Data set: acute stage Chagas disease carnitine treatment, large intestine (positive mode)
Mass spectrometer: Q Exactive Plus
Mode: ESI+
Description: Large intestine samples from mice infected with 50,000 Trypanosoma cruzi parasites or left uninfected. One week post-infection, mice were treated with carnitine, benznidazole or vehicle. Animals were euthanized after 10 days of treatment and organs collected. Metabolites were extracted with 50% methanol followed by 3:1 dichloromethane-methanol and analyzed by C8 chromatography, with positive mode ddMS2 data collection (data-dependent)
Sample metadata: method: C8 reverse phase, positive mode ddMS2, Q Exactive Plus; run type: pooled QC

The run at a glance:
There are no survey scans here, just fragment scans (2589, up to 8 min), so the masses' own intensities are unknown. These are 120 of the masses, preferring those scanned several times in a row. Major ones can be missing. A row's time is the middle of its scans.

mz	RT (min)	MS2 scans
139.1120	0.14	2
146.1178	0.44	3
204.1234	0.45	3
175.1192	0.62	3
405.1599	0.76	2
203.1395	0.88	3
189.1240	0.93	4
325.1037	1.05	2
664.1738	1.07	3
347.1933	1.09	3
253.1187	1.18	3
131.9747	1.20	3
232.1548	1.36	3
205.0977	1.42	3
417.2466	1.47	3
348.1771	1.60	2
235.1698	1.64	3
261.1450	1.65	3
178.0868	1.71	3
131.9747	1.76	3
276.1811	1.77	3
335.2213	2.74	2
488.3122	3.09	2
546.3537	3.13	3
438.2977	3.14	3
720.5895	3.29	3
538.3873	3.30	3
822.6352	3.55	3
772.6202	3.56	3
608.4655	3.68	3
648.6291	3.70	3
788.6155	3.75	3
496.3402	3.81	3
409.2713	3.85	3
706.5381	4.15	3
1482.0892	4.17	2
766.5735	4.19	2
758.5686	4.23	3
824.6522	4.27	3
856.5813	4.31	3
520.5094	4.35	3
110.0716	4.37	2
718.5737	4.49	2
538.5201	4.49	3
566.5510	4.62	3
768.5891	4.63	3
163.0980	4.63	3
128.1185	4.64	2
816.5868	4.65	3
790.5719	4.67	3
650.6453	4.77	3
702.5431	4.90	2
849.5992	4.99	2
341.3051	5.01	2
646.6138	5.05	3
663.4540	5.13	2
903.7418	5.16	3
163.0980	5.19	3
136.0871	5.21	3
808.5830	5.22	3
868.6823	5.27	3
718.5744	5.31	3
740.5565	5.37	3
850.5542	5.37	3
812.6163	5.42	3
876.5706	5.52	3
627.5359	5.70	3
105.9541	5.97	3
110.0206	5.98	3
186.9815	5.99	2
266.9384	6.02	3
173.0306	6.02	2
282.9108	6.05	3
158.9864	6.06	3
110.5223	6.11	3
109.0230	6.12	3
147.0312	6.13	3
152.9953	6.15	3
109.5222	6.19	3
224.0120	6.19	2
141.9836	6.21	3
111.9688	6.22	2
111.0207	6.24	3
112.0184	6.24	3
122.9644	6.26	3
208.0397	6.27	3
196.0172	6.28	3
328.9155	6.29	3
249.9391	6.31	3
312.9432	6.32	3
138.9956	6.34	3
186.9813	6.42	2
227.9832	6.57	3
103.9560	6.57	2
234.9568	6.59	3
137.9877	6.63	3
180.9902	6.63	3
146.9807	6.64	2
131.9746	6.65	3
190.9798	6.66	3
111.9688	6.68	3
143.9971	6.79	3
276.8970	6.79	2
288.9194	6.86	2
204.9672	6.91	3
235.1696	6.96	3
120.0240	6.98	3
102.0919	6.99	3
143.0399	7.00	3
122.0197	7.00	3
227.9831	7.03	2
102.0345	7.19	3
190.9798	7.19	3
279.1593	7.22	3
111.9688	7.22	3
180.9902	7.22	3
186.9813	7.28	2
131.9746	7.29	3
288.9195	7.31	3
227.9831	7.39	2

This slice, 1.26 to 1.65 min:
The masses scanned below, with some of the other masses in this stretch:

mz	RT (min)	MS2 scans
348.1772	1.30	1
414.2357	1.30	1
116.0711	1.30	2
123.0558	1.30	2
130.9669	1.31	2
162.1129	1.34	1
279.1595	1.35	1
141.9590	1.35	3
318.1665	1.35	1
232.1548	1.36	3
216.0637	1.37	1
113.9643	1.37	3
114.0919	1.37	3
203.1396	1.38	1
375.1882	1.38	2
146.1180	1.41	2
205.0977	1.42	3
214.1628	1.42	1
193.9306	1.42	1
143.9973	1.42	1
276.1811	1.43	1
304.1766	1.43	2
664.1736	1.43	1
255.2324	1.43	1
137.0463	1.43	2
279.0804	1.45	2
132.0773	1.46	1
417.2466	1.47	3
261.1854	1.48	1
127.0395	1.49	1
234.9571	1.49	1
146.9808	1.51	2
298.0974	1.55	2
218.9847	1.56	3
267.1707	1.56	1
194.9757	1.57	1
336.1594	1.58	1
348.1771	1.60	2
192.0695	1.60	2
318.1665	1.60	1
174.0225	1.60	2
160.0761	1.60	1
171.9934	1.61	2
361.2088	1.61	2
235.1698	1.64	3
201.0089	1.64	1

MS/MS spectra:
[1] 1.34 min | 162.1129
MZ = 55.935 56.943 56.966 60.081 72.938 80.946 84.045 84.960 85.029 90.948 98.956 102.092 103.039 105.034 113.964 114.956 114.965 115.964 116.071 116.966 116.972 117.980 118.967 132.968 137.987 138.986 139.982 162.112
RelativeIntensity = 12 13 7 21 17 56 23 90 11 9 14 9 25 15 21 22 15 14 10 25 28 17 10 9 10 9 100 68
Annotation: Tentative composition C7H16NO3+. Much of the strong signal is not assigned to this ion.

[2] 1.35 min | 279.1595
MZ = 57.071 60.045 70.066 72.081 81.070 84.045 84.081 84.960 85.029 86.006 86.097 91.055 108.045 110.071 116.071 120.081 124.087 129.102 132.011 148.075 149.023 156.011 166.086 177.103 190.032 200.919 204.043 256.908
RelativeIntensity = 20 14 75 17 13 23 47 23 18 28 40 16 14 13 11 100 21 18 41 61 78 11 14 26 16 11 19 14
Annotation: Small ions: 124.087 C6H10N3+, 120.081 C8H10N+, 116.071 C5H10NO2+, 110.071 C5H8N3+, 91.055 C7H7+, 86.097 C5H12N+, 85.029 C4H5O2+, 84.081 C5H10N+, 84.045 C4H6NO+, 81.070 C6H9+, 72.081 C4H10N+, 70.066 C4H8N+, 60.045 C2H6NO+, 57.071 C4H9+. Possible markers: 120.081 (phenylalanine immonium), 91.055 (benzyl or tropylium), 86.097 (leucine or isoleucine immonium). No confident formula. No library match.

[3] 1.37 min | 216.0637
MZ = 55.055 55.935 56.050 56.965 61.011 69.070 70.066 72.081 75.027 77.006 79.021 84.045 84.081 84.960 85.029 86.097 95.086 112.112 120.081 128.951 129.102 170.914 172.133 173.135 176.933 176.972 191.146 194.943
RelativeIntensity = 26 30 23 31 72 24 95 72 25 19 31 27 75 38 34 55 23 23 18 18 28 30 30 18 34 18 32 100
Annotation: Tentative composition C5H15NO6P+. The call may need more than this one scan. Much of the strong signal is not assigned to this ion.

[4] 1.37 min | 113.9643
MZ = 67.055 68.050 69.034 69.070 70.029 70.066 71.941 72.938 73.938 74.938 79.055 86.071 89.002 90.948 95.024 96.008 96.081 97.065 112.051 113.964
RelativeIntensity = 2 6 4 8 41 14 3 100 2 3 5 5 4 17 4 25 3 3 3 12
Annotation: No confident formula. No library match.

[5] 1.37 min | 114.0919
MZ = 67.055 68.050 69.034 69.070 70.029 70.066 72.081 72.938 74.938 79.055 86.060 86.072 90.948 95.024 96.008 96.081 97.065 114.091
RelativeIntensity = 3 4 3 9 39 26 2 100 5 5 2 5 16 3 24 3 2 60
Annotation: Ion C6H12NO+, likely [M+H]+ of C6H11NO; structure open.

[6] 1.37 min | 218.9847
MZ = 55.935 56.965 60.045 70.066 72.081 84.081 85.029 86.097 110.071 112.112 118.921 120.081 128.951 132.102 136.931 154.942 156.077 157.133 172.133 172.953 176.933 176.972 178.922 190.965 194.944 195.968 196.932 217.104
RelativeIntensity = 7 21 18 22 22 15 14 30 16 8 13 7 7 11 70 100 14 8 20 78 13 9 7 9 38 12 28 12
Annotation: Likely inorganic or metal-containing ion.

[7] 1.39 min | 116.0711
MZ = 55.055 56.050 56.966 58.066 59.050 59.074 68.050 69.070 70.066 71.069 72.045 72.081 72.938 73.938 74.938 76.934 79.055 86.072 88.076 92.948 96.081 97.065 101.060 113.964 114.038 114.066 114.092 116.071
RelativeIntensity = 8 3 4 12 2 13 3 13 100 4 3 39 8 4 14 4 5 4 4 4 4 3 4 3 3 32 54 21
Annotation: Ion C5H10NO2+, likely [M+H]+ of C5H9NO2; structure open.
Chance of each structure for C5H9NO2 [M+H]+:
Proline, O=C(O)C1CCCN1 (0.25)
Allylglycine, C=CCC(N)C(=O)O (0.07)
something else (0.68)
Peaks:
55.055 C4H7+
58.066 C3H8N+
70.066 C4H8N+
72.081 C4H10N+
116.071 precursor

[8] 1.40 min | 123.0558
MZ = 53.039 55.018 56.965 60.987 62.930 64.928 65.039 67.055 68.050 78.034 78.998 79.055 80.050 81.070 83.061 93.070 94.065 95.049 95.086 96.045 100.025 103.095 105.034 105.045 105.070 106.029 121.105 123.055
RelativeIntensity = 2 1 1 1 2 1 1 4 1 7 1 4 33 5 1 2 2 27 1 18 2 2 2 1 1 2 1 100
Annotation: Tentatively Nicotinamide, NC(=O)c1cccnc1 or a related isomer (C6H6N2O, [M+H]+).
Chance of each structure for C6H6N2O [M+H]+:
Nicotinamide, NC(=O)c1cccnc1 (0.41)
something else (0.59)
Peaks:
53.039 C4H5+
65.039 C5H5+
67.055 C5H7+
78.034 C5H4N+
80.050 C5H6N+
96.045 C5H6NO+
106.029 C6H4NO+
123.055 precursor

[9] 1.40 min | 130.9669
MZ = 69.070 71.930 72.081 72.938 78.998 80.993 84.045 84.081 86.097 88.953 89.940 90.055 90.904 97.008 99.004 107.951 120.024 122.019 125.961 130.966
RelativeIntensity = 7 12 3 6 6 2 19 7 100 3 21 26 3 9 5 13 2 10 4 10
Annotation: Likely iron adduct ion: FeC2H5NO2+. A better scan would help confirm this.

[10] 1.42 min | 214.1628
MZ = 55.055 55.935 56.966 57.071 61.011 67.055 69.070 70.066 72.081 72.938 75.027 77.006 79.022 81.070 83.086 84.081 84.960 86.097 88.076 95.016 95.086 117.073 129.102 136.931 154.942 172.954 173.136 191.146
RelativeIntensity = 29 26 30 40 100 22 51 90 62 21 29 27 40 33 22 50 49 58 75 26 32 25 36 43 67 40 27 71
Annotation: Tentative composition C12H24NS+. The call may need more than this one scan.
Peaks:
55.055 C4H7+
57.071 C4H9+
61.011 C2H5S+
67.055 C5H7+
69.070 C5H9+
70.066 C4H8N+
72.081 C4H10N+
75.027 C3H7S+
81.070 C6H9+
83.086 C6H11+
84.081 C5H10N+
86.097 C5H12N+
95.086 C7H11+
117.073 C6H13S+
173.136 C10H21S+

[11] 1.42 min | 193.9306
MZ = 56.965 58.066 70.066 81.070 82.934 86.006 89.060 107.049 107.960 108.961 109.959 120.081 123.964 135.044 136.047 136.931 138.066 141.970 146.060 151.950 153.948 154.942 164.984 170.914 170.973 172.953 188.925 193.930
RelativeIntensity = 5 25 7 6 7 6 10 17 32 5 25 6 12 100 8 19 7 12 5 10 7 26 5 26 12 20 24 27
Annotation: Likely inorganic or metal-containing ion. A better scan would help confirm this.

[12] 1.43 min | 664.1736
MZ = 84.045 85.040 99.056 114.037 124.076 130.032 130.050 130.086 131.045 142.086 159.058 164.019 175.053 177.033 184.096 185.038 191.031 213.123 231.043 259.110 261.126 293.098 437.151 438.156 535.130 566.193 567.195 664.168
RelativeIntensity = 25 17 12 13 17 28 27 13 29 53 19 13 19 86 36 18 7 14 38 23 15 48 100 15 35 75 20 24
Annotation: Mass differences fit C5H7NO3 to 535.130. Small ions: 130.050 C5H8NO3+, 99.056 C4H7N2O+, 85.040 C3H5N2O+, 84.045 C4H6NO+. Possible markers: 84.045 (glutamate or glutamine fragment). No confident formula. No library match.

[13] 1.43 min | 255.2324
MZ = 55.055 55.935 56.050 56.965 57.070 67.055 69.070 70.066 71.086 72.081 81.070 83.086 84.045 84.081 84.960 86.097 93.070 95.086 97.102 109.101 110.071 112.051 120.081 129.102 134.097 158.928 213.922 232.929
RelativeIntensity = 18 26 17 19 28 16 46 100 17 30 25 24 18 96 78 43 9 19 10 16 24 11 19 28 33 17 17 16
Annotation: Small ions: 109.101 C8H13+, 97.102 C7H13+, 95.086 C7H11+, 83.086 C6H11+, 81.070 C6H9+, 71.086 C5H11+, 69.070 C5H9+, 67.055 C5H7+, 57.070 C4H9+, 55.055 C4H7+. No confident formula. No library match.

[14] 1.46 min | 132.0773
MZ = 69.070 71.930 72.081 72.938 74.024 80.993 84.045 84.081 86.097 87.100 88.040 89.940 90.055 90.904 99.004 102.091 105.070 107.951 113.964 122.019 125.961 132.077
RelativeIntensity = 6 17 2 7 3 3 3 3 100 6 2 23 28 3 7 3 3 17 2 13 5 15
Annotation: Composition C4H10N3O2+; not identified further. Much of the strong signal is not assigned to this ion.

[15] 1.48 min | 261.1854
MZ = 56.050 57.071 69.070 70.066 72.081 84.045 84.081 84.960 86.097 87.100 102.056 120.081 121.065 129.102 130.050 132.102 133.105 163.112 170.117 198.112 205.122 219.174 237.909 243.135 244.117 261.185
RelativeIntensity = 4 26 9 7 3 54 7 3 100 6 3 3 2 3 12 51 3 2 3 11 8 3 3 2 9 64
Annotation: Small ions: 86.097 C5H12N+, 84.081 C5H10N+, 70.066 C4H8N+, 69.070 C5H9+, 57.071 C4H9+. Possible markers: 86.097 (leucine or isoleucine immonium). No confident formula. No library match.

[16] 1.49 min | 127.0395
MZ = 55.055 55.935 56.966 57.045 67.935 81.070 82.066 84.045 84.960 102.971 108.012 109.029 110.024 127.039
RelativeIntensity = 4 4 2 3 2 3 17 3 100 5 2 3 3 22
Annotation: Tentative composition C6H7O3+. Another ion of the same compound would help confirm this. Much of the strong signal is not assigned to this ion.

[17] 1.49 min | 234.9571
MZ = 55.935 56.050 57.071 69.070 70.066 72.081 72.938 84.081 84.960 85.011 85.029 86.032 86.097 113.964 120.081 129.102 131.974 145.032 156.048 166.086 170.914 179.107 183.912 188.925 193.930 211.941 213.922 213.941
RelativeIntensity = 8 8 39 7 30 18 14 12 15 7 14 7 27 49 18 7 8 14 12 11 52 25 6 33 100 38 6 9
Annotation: Likely inorganic or metal-containing ion. A better scan would help confirm this.

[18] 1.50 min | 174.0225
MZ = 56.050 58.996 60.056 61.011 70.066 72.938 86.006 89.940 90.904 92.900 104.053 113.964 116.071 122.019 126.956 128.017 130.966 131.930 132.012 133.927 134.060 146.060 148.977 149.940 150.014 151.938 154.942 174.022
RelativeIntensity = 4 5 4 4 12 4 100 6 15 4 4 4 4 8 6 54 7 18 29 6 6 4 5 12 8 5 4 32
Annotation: Tentative composition C6H8NO3S+. A better scan would help confirm this.
Chance of each structure for C6H7NO3S [M+H]+:
7-oxo-4-thia-1-azabicyclo[3.2.0]heptane-2-carboxylic acid, O=C(O)C1CSC2CC(=O)N21 (0.12)
CC(=O)C1=NC(C(=O)O)CS1 (in silico) (0.12)
7-oxo-4-thia-1-azabicyclo[3.2.0]heptane-3-carboxylic acid, O=C(O)C1CN2C(=O)CC2S1 (0.03)
something else (0.73)
Peaks:
58.996 C2H3S+
61.011 C2H5S+
70.066 C4H8N+
86.006 C3H4NS+
128.017 C5H6NOS+
132.012 C4H6NO2S+
174.022 precursor

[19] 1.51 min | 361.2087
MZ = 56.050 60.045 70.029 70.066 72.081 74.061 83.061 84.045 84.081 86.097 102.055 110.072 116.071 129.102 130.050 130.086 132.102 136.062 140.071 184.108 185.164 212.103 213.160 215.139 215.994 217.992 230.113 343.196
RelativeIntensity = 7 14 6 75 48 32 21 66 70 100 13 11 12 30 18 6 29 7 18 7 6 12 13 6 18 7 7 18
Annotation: Tentative composition C15H29N4O6+.
Peaks:
56.050 C3H6N+
60.045 C2H6NO+
70.029 C3H4NO+
70.066 C4H8N+
72.081 C4H10N+
74.061 C3H8NO+
83.061 C4H7N2+
84.045 C4H6NO+
84.081 C5H10N+
86.097 C5H12N+
102.055 C4H8NO2+
110.072 C5H8N3+
116.071 C5H10NO2+
129.102 C6H13N2O+
130.050 C5H8NO3+
130.086 C6H12NO2+
132.102 C6H14NO2+
136.062 C4H10NO4+
140.071 C7H10NO2+
184.108 C8H14N3O2+
185.164 C10H21N2O+
212.103 C9H14N3O3+
213.160 C11H21N2O2+
215.139 C10H19N2O3+
230.113 C9H16N3O4+

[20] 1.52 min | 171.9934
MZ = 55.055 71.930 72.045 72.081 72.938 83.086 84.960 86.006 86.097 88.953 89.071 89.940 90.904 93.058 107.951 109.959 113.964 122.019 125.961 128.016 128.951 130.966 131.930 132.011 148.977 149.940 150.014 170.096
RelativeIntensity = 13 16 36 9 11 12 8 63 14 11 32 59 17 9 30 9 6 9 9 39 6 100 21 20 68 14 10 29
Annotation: Likely iron adduct ion: FeC4H8N2O2+. A better scan would help confirm this.

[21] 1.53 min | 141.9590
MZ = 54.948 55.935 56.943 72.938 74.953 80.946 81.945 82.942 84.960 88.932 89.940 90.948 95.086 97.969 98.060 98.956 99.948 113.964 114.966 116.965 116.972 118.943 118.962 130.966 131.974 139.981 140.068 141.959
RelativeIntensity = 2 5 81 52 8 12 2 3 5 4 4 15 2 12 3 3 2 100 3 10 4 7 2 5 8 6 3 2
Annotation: Likely iron adduct ion: FeC3H4NO2+.

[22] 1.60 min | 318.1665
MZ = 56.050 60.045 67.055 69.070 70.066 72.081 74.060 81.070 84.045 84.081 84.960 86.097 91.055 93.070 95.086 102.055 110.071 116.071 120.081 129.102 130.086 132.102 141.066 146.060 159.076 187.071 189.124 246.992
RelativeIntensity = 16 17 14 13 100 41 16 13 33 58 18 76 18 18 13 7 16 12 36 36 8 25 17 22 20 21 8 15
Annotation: Ion C13H24N3O6+, likely [M+H]+ of C13H23N3O6; structure open.
Peaks:
56.050 C3H6N+
60.045 C2H6NO+
67.055 C5H7+
69.070 C5H9+
70.066 C4H8N+
72.081 C4H10N+
74.060 C3H8NO+
81.070 C6H9+
84.045 C4H6NO+
84.081 C5H10N+
86.097 C5H12N+
91.055 C7H7+
93.070 C7H9+
95.086 C7H11+
102.055 C4H8NO2+
110.071 C5H8N3+
116.071 C5H10NO2+
120.081 C8H10N+
129.102 C6H13N2O+
130.086 C6H12NO2+
132.102 C6H14NO2+
141.066 C6H9N2O2+
146.060 C9H8NO+
159.076 C6H11N2O3+
187.071 C7H11N2O4+
189.124 C8H17N2O3+

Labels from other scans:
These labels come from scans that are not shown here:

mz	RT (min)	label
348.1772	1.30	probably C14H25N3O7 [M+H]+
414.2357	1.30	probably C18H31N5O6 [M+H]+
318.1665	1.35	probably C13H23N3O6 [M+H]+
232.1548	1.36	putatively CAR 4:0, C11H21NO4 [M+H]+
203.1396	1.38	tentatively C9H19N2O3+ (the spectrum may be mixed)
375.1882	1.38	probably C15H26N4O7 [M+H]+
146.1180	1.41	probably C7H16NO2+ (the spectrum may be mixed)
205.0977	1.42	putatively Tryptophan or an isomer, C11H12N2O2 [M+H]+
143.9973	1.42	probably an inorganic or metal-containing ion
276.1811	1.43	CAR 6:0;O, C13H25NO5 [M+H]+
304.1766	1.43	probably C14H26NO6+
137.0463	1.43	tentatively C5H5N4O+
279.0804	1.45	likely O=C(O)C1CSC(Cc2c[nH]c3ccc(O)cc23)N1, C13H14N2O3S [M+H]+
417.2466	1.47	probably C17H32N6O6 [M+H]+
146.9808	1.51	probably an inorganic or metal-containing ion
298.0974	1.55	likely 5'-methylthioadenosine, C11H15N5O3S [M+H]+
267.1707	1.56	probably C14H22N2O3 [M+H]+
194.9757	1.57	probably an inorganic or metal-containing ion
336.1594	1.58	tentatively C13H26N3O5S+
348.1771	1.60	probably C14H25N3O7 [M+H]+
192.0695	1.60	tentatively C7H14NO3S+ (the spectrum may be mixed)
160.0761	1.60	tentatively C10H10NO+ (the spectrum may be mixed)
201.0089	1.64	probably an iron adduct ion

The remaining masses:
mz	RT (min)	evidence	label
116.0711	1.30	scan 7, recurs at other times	probably C5H9NO2 [M+H]+ (perhaps background, or a peak's tail)
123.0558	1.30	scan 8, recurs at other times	tentatively Nicotinamide or an isomer, C6H6N2O [M+H]+ (perhaps background, or a peak's tail)
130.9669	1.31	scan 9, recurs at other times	probably an iron adduct ion (perhaps background, or a peak's tail)
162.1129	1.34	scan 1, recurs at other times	tentatively C7H16NO3+ (the spectrum may be mixed) (perhaps background, or a peak's tail)
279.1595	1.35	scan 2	not assigned
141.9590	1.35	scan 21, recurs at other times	probably an iron adduct ion (perhaps background, or a peak's tail)
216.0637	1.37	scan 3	tentatively C5H15NO6P+ (the spectrum may be mixed)
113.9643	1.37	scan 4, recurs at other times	not assigned (perhaps background, or a peak's tail)
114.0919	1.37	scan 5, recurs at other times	probably C6H11NO [M+H]+ (perhaps background, or a peak's tail)
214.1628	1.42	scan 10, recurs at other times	tentatively C12H24NS+ (perhaps background, or a peak's tail)
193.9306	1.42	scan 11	probably an inorganic or metal-containing ion
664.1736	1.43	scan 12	not assigned
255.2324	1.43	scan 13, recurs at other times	not assigned (perhaps background, or a peak's tail)
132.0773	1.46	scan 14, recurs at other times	probably C4H10N3O2+ (the spectrum may be mixed) (perhaps background, or a peak's tail)
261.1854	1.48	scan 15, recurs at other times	not assigned (perhaps background, or a peak's tail)
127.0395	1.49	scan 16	tentatively C6H7O3+ (the spectrum may be mixed)
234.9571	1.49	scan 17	probably an inorganic or metal-containing ion
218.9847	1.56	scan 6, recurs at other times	probably an inorganic or metal-containing ion (perhaps background, or a peak's tail)
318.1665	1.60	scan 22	probably C13H23N3O6 [M+H]+
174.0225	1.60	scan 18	tentatively C6H8NO3S+
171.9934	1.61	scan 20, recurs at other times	probably an iron adduct ion (perhaps background, or a peak's tail)
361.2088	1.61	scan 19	tentatively C15H29N4O6+
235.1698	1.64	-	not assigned